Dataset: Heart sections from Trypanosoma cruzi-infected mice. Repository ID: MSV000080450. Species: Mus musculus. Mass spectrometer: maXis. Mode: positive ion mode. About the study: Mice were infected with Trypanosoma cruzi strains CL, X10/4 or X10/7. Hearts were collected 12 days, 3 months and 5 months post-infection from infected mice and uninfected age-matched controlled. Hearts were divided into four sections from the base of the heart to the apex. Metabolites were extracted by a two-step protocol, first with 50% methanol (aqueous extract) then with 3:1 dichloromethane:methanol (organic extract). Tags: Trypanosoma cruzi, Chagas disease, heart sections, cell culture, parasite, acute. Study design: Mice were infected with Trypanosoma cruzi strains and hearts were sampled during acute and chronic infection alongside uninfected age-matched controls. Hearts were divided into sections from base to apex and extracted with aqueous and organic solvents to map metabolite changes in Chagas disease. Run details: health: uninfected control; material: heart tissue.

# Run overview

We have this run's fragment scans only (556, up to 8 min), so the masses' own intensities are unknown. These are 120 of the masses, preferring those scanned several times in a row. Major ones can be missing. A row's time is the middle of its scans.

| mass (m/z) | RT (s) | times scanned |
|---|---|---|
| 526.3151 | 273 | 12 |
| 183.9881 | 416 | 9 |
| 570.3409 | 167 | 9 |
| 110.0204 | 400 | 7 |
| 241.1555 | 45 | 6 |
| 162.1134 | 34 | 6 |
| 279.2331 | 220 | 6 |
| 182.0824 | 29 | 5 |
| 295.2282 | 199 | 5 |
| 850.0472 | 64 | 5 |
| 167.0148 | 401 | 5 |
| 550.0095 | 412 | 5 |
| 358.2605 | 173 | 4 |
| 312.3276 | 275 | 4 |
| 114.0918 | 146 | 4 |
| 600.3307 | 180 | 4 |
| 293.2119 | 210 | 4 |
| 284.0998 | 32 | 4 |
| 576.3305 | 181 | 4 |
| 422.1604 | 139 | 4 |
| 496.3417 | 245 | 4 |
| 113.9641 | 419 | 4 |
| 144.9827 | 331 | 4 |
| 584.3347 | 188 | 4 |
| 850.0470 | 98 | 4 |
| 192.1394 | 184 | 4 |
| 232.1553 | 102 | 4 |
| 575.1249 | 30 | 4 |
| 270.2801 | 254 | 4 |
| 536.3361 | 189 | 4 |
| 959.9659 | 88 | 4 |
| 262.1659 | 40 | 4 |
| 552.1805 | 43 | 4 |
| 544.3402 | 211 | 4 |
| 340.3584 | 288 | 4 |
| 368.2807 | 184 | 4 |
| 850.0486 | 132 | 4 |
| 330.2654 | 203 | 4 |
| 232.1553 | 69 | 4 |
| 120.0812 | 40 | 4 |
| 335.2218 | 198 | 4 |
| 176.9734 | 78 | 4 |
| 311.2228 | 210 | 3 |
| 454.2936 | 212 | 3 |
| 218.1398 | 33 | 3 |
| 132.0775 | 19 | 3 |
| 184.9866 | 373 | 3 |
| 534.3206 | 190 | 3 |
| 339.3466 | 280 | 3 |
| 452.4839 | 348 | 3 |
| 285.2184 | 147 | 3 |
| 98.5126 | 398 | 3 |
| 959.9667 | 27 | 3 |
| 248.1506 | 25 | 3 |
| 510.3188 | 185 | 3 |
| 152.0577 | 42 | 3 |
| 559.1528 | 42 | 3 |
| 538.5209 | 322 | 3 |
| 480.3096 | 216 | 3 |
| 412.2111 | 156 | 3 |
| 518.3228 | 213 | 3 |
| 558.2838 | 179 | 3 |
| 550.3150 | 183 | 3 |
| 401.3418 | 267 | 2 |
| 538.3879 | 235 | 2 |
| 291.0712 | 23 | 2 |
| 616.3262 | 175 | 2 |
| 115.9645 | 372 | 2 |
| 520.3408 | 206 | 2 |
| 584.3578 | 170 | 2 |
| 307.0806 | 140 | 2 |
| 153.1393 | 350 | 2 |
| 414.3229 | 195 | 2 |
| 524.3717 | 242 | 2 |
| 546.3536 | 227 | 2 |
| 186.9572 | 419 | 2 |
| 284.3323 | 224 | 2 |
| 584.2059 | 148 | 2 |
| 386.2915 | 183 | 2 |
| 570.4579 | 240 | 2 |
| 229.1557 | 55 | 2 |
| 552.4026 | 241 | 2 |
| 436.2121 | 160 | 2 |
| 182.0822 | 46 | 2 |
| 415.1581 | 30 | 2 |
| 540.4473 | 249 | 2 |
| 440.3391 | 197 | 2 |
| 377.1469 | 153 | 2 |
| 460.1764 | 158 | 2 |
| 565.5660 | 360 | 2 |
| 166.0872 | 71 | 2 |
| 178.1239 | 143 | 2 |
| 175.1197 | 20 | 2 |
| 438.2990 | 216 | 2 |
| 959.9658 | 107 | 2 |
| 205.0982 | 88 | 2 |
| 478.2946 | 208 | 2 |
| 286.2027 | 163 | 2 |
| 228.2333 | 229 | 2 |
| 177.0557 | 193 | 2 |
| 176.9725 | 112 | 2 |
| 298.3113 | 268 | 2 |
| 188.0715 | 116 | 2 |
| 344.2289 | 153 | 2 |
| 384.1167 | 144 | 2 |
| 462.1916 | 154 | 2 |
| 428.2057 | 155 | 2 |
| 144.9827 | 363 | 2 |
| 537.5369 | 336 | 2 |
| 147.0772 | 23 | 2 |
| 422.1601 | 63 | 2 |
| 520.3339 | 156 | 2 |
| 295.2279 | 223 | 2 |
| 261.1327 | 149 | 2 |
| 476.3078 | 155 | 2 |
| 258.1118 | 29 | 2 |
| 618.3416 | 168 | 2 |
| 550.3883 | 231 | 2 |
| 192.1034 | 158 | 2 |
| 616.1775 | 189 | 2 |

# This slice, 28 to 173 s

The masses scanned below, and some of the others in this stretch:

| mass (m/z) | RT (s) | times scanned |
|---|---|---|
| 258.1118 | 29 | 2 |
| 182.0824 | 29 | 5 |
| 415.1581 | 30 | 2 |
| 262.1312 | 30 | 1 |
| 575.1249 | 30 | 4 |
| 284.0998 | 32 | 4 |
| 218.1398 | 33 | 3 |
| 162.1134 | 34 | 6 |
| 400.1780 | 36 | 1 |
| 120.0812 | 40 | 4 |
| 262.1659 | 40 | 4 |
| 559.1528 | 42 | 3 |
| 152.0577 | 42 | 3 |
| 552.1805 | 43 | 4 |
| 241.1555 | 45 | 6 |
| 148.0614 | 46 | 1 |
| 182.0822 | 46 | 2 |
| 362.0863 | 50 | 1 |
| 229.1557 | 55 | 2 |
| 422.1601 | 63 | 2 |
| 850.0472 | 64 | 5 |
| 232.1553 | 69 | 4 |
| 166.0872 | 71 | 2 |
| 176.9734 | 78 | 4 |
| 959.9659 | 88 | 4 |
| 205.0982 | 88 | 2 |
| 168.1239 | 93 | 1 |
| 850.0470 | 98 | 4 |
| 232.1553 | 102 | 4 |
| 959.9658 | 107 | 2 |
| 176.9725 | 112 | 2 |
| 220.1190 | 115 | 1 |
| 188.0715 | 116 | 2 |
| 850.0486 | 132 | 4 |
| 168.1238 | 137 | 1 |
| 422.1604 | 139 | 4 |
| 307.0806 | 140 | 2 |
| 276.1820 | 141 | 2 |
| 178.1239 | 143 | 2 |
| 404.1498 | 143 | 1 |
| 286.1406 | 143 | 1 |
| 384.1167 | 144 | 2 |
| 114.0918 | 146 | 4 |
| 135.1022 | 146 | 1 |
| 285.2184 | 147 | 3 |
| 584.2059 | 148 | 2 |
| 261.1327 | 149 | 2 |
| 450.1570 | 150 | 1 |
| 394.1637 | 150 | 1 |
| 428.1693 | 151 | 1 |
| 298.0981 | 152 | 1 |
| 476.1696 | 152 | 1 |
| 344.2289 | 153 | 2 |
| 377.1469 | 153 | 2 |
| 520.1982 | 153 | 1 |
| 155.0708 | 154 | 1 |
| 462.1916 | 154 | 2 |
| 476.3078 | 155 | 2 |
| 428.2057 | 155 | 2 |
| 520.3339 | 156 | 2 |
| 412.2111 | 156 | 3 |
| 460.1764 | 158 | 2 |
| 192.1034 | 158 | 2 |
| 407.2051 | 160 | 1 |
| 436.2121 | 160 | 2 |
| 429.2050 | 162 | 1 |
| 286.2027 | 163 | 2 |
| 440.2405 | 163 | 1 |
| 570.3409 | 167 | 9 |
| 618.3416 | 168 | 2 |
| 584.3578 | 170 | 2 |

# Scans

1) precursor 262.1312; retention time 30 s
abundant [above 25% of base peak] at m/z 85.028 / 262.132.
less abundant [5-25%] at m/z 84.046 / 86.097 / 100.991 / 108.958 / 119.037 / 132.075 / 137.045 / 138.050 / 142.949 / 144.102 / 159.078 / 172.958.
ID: C11H20NO6+; most likely C11H19NO6 as [M+H]+. No structure assigned. A better scan would help confirm this. Estimated probability 0.76.
Annotated peaks: 84.046 C4H6NO+; 85.028 C4H5O2+; 86.097 C5H12N+; 137.045 C4H9O5+; 144.102 C7H14NO2+

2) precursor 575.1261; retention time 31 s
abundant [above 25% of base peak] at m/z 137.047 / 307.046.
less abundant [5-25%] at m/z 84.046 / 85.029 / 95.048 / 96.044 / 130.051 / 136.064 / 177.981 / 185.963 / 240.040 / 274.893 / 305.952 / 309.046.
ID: By mass alone: 84.046 C4H6NO+. Formula: undetermined. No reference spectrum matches.

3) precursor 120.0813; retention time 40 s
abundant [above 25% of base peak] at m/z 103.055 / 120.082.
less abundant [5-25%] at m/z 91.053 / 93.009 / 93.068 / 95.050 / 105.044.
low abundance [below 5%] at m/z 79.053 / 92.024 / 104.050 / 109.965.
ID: Composition C8H10N+; not identified further. A better scan would help confirm this. Estimated probability 0.97.
Annotated peaks: 79.053 C6H7+ loss of C2H3N; 91.053 C7H7+ loss of CH3N; 93.068 C7H9+ loss of HCN; 103.055 C8H7+ loss of NH3; 104.050 C7H6N+ loss of CH4; 120.082 precursor

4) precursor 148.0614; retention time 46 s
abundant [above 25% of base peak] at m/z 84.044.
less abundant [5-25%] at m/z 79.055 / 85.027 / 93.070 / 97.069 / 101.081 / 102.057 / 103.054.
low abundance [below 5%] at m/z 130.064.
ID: [M+H]+ of C5H9NO4, probably glutamic acid, NC(CCC(=O)O)C(=O)O. Estimated probability 0.80. Likely class: Carboxylic acids and derivatives.
Candidates for C5H9NO4 [M+H]+, with the chance of each: glutamic acid, NC(CCC(=O)O)C(=O)O: 0.80; none of these: 0.20
Annotated peaks: 84.044 C4H6NO+ loss of CH2O2 + H2O; 85.027 C4H5O2+ loss of CH5NO2; 102.057 C4H8NO2+ loss of CH2O2

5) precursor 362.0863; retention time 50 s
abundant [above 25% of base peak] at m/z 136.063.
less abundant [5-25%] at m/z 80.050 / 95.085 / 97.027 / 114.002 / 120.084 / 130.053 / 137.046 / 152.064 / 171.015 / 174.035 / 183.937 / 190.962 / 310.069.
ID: C11H17N5O7P+; most likely C11H16N5O7P as [M+H]+. No structure assigned. A better scan would help confirm this. Estimated probability 0.82.
Candidates for C11H16N5O7P [M+H]+, with the chance of each: COP(=O)(O)OCC1OC(n2cnc3c(N)ncnc32)C(O)C1O: 0.17; 2'-O-methyladenosine 5'-monophosphate, COC1C(O)C(COP(=O)(O)O)OC1n1cnc2c(N)ncnc21: 0.07; Nc1ncnc2c1ncn2C1OC(COCP(=O)(O)O)C(O)C1O: 0.04; none of these: 0.72
Annotated peaks: 80.050 C5H6N+; 95.085 C7H11+; 171.015 C4H3N4O4+

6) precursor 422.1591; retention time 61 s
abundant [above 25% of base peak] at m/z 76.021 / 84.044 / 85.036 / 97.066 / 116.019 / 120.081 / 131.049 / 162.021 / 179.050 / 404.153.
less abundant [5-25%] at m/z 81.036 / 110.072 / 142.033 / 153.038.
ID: Ion formula probably C16H28N3O8S+. A better scan would help confirm this. Estimated probability 0.73.
Annotated peaks: 76.021 C2H6NS+; 84.044 C4H6NO+; 97.066 C6H9O+; 110.072 C5H8N3+; 120.081 C8H10N+; 131.049 C9H7O+; 162.021 C5H8NO3S+; 404.153 C16H26N3O7S+ loss of H2O

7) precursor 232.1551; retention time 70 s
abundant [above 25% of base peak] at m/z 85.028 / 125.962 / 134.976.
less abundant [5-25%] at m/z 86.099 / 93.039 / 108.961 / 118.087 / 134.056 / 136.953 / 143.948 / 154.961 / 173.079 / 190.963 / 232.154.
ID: Ion formula probably C11H22NO4+. Much of the strong signal is not assigned to this ion.

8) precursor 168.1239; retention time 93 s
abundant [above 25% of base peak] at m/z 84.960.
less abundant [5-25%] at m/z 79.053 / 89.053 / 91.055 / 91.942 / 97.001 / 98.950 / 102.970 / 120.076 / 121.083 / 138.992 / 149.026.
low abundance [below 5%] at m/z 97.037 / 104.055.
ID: Reads as inorganic or metal-containing ion. Estimated probability 0.80.

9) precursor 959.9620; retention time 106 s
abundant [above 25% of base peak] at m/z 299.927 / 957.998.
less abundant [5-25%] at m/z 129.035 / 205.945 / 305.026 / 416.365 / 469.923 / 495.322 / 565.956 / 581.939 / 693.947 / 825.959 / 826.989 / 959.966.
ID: Formula: undetermined. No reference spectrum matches.

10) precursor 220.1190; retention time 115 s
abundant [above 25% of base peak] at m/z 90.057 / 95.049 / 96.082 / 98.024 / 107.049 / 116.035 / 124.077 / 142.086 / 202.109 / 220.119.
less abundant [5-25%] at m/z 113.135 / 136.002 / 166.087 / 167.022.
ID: [M+H]+ of C9H17NO5; best candidate, uncertain: pantothenic acid, CC(C)(CO)C(O)C(=O)NCCC(=O)O. Estimated probability 0.58.
Candidates for C9H17NO5 [M+H]+, with the chance of each: pantothenic acid, CC(C)(CO)C(O)C(=O)NCCC(=O)O: 0.58; none of these: 0.42
Annotated peaks: 95.049 C6H7O+; 96.082 C6H10N+; 98.024 C4H4NO2+; 107.049 C7H7O+; 116.035 C4H6NO3+; 124.077 C7H10NO+; 142.086 C7H12NO2+ loss of C2H6O3; 166.087 C9H12NO2+ loss of 3 H2O; 202.109 C9H16NO4+ loss of H2O; 220.119 precursor

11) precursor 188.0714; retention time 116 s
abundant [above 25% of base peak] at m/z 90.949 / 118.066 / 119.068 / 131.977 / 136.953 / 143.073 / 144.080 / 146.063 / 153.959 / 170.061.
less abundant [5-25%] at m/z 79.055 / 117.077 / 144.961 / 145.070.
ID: Composition C11H10NO2+; not identified further. Much of the strong signal is not assigned to this ion.

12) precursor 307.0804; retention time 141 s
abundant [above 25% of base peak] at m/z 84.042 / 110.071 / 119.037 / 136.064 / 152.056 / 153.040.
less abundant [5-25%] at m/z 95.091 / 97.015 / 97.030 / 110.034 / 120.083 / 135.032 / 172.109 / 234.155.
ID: Ranked ion formulas (unconfirmed): C9H16N4O6P+ 0.08. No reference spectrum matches.

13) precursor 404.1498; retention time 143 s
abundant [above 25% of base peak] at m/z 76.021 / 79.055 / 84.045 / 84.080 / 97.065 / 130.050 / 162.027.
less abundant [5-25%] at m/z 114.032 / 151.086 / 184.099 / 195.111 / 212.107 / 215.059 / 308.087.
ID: Ion formula probably C16H26N3O7S+. Estimated probability 0.57.
Candidates for C16H25N3O7S [M+H]+, with the chance of each: NC(CCC(=O)NC(CSC1CCCC(=O)C1)C(=O)NCC(=O)O)C(=O)O: 0.34; none of these: 0.66
Annotated peaks: 76.021 C2H6NS+; 79.055 C6H7+; 84.045 C4H6NO+; 84.080 C5H10N+; 97.065 C6H9O+; 130.050 C5H8NO3+; 151.086 C8H11N2O+; 184.099 C9H14NO3+; 308.087 C13H14N3O6+

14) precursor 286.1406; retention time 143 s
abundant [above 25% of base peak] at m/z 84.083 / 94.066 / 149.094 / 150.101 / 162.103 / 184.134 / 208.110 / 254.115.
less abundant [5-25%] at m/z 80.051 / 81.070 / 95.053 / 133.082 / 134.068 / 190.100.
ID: Neutral losses: CH4O to 254.115. By mass alone: 94.066 C6H8N+, 80.051 C5H6N+. Ranked ion formulas (unconfirmed): C12H20N3O5+ 0.22. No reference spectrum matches.

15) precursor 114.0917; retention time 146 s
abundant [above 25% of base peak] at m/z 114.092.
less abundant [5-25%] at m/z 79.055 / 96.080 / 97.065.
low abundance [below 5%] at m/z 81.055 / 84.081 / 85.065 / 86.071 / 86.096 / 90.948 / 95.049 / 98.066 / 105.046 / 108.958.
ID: Composition C6H12NO+; not identified further. A better scan would help confirm this. Estimated probability 0.98.
Annotated peaks: 79.055 C6H7+ loss of H2O + NH3; 84.081 C5H10N+ loss of CH2O; 86.096 C5H12N+ loss of CO; 96.080 C6H10N+ loss of H2O; 97.065 C6H9O+ loss of NH3; 114.092 precursor

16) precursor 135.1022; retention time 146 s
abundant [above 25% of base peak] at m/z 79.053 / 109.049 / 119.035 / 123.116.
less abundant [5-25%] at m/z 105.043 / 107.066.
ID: Ion formula probably C6H15O3+. Much of the strong signal is not assigned to this ion.

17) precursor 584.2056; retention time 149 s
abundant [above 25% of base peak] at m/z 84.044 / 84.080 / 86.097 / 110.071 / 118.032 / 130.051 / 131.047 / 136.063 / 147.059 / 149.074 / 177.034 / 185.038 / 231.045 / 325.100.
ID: C21H38N5O10S2+; most likely C21H37N5O10S2 as [M+H]+. No structure assigned. A better scan would help confirm this. Estimated probability 0.81.
Candidates for C21H37N5O10S2 [M+H]+, with the chance of each: CC(C)(CO)C(O)C(=O)NCCC(=O)NCCSSCC(NC(=O)CCC(N)C(=O)O)C(=O)NCC(=O)O (in silico): 0.16; none of these: 0.84
Annotated peaks: 84.044 C4H6NO+; 84.080 C5H10N+; 86.097 C5H12N+; 110.071 C5H8N3+; 118.032 C4H8NOS+; 130.051 C5H8NO3+; 131.047 C4H7N2O3+; 147.059 C5H11N2OS+; 149.074 C5H13N2OS+

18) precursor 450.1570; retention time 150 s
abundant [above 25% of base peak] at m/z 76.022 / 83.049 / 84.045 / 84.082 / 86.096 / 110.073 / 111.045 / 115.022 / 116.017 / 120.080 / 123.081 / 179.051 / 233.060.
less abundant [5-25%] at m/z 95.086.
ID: C17H28N3O9S+; most likely C17H27N3O9S as [M+H]+. No structure assigned. Estimated probability 0.87. Likely class: Carboxylic acids and derivatives.
Annotated peaks: 76.022 C2H6NS+; 83.049 C5H7O+; 84.045 C4H6NO+; 84.082 C5H10N+; 86.096 C5H12N+; 95.086 C7H11+; 111.045 C6H7O2+; 115.022 C5H7OS+; 116.017 C4H6NOS+; 120.080 C8H10N+; 123.081 C8H11O+

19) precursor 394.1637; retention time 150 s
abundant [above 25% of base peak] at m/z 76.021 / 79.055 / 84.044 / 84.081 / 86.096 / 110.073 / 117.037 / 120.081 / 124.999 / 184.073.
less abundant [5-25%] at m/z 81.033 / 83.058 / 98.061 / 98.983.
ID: By mass alone: 86.096 C5H12N+, 84.081 C5H10N+, 79.055 C6H7+. Formula: undetermined. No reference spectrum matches.

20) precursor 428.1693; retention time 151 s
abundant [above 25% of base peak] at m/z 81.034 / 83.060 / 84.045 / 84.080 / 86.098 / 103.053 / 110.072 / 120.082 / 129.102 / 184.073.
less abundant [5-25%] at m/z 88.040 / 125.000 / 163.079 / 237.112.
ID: By mass alone: 88.040 C3H6NO2+, 86.098 C5H12N+, 84.080 C5H10N+, 84.045 C4H6NO+. Formula: undetermined. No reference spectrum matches.

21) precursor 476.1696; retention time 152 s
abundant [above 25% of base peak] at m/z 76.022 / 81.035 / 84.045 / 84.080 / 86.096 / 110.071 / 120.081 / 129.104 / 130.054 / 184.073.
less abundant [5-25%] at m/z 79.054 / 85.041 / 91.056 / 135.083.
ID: By mass alone: 86.096 C5H12N+, 85.041 C3H5N2O+, 84.080 C5H10N+. Formula: undetermined. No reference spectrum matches.

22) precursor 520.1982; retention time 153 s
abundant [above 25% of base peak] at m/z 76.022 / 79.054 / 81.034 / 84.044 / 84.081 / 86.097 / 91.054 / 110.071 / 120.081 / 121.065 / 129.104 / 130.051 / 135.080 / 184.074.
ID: By mass alone: 86.097 C5H12N+, 84.081 C5H10N+. Formula: undetermined. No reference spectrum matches.

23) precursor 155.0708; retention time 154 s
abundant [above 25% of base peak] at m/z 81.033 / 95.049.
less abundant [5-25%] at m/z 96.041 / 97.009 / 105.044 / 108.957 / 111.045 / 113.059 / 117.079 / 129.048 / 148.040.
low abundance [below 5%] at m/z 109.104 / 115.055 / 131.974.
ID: Composition C8H11O3+; not identified further. A better scan would help confirm this. Estimated probability 0.97.
Candidates for C8H10O3 [M+H]+, with the chance of each: methyl 3-(furan-2-yl)propanoate, COC(=O)CCc1ccco1: 0.15; none of these: 0.85
Annotated peaks: 81.033 C5H5O+ loss of C3H6O2; 95.049 C6H7O+ loss of C2H4O2; 111.045 C6H7O2+ loss of C2H4O; 113.059 C6H9O2+ loss of C2H2O

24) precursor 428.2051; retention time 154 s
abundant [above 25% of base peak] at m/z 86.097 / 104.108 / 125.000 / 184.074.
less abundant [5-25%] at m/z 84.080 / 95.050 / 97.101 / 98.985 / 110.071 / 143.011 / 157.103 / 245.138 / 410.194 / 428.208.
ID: A weak lead: LPC 9:1;O2, C17H34NO9P, [M+H]+. Estimated probability 0.63.
Annotated peaks: 84.080 C5H10N+; 86.097 C5H12N+; 95.050 C6H7O+; 97.101 C7H13+; 98.985 H4O4P+; 104.108 C5H14NO+; 125.000 C2H6O4P+; 157.103 C12H13+; 245.138 C12H21O5+; 410.194 C17H33NO8P+ loss of H2O; 428.208 precursor

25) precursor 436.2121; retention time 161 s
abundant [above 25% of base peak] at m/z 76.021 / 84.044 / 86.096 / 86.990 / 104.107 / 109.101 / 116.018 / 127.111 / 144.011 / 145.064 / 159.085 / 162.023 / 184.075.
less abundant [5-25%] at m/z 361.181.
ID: Neutral losses: C2H5NO2 to 361.181. By mass alone: 104.107 C5H14NO+, 86.096 C5H12N+. Formula: undetermined. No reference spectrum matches.

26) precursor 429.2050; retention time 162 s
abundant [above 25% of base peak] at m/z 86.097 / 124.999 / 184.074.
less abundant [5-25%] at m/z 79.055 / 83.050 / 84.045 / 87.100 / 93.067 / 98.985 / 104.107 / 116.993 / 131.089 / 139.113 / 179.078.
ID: By mass alone: 104.107 C5H14NO+, 86.097 C5H12N+. Formula: undetermined. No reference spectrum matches.

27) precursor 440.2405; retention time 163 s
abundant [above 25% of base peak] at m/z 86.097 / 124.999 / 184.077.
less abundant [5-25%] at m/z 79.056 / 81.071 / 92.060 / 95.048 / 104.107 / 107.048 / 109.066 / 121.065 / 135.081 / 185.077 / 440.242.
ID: C19H39NO8P+; most likely C19H38NO8P as [M+H]+. No structure assigned. Estimated probability 0.76. Likely class: Glycerophospholipids.
Candidates, with the chance of each: CCCCCCC(=O)OC(COC(=O)CCC)COP(=O)([O-])OCC[N+](C)(C)C as [M+H]+: 0.08; CCCCCC(=O)OC(COC(=O)CCCC)COP(=O)(O)OCC[N+](C)(C)C as [M]+: 0.07; none of these: 0.85
Annotated peaks: 79.056 C6H7+; 81.071 C6H9+; 86.097 C5H12N+; 95.048 C6H7O+; 104.107 C5H14NO+; 107.048 C7H7O+; 109.066 C7H9O+; 121.065 C8H9O+; 124.999 C2H6O4P+; 135.081 C9H11O+; 184.077 C12H10NO+; 440.242 precursor

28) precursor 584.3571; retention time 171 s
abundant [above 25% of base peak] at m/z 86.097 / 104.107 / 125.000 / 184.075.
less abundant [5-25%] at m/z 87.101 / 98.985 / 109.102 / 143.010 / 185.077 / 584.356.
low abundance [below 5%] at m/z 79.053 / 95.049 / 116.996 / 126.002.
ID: A weak lead: PC 19:0;O2, C27H54NO10P, [M+H]+. Estimated probability 0.63.
Annotated peaks: 79.053 C6H7+; 86.097 C5H12N+; 95.049 C6H7O+; 98.985 H4O4P+; 104.107 C5H14NO+; 109.102 C8H13+; 125.000 C2H6O4P+; 143.010 C2H8O5P+; 584.356 precursor

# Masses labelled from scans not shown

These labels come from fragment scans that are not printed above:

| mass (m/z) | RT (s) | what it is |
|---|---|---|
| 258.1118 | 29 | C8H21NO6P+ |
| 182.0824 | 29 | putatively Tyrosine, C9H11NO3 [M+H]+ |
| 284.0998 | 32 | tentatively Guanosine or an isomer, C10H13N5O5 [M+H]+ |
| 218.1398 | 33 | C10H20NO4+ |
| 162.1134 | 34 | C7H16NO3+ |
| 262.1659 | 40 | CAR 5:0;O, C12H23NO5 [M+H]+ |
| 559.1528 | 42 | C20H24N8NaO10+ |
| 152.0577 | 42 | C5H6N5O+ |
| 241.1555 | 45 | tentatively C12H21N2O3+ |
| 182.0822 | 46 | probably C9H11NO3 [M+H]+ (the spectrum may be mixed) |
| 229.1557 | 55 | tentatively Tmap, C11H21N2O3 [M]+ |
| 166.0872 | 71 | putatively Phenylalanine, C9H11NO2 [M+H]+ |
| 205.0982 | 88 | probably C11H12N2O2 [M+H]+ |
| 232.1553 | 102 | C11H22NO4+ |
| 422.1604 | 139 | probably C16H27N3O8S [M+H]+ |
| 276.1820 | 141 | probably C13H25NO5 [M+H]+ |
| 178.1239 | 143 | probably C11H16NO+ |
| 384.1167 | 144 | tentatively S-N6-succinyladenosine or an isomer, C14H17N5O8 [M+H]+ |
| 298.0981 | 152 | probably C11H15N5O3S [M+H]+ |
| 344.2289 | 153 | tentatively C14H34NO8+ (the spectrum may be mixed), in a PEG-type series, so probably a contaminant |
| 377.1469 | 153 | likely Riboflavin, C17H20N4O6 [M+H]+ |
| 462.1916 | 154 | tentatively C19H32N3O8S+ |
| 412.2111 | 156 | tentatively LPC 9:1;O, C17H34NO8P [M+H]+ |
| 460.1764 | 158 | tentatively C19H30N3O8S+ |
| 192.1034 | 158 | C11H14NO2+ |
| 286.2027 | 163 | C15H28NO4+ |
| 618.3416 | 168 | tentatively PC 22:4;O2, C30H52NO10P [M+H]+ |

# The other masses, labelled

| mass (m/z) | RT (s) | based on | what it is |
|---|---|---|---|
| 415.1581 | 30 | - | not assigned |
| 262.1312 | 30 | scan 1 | probably C11H19NO6 [M+H]+ |
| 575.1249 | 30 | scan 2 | not assigned |
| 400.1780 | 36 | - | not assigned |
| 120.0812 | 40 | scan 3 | probably C8H10N+ |
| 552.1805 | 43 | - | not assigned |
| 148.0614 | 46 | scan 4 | likely glutamic acid, C5H9NO4 [M+H]+ |
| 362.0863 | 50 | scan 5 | probably C11H16N5O7P [M+H]+ |
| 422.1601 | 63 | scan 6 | tentatively C16H28N3O8S+ |
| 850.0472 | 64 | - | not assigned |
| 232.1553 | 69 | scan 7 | tentatively C11H22NO4+ (the spectrum may be mixed) |
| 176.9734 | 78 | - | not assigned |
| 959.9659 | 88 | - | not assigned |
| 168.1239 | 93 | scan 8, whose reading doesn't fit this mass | not assigned |
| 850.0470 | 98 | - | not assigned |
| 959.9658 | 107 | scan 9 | not assigned |
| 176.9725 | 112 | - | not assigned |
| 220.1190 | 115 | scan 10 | tentatively pantothenic acid, C9H17NO5 [M+H]+ |
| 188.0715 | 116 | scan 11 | probably C11H10NO2+ (the spectrum may be mixed) |
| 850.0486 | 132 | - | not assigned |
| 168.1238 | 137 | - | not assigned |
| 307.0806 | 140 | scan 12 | not assigned |
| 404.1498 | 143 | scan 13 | tentatively C16H26N3O7S+ |
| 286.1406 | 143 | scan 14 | not assigned |
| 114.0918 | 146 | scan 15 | probably C6H12NO+ |
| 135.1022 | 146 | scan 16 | tentatively C6H15O3+ (the spectrum may be mixed) |
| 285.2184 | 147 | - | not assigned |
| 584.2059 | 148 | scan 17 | probably C21H37N5O10S2 [M+H]+ |
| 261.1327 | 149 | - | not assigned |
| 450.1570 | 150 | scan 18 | probably C17H27N3O9S [M+H]+ |
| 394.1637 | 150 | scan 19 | not assigned |
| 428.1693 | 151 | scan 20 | not assigned |
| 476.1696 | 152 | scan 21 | not assigned |
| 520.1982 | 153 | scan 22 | not assigned |
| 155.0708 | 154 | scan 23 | probably C8H11O3+ |
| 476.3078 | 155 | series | likely an ethoxylated polymer, one of a series with steps of C2H4O |
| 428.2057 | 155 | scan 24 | tentatively LPC 9:1;O2, C17H34NO9P [M+H]+ |
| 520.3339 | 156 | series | likely an ethoxylated polymer, one of a series with steps of C2H4O |
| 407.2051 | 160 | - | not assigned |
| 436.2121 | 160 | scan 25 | not assigned |
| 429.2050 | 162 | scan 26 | not assigned |
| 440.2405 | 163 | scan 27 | probably C19H38NO8P [M+H]+ |
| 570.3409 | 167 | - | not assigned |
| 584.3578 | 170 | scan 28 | tentatively PC 19:0;O2, C27H54NO10P [M+H]+ |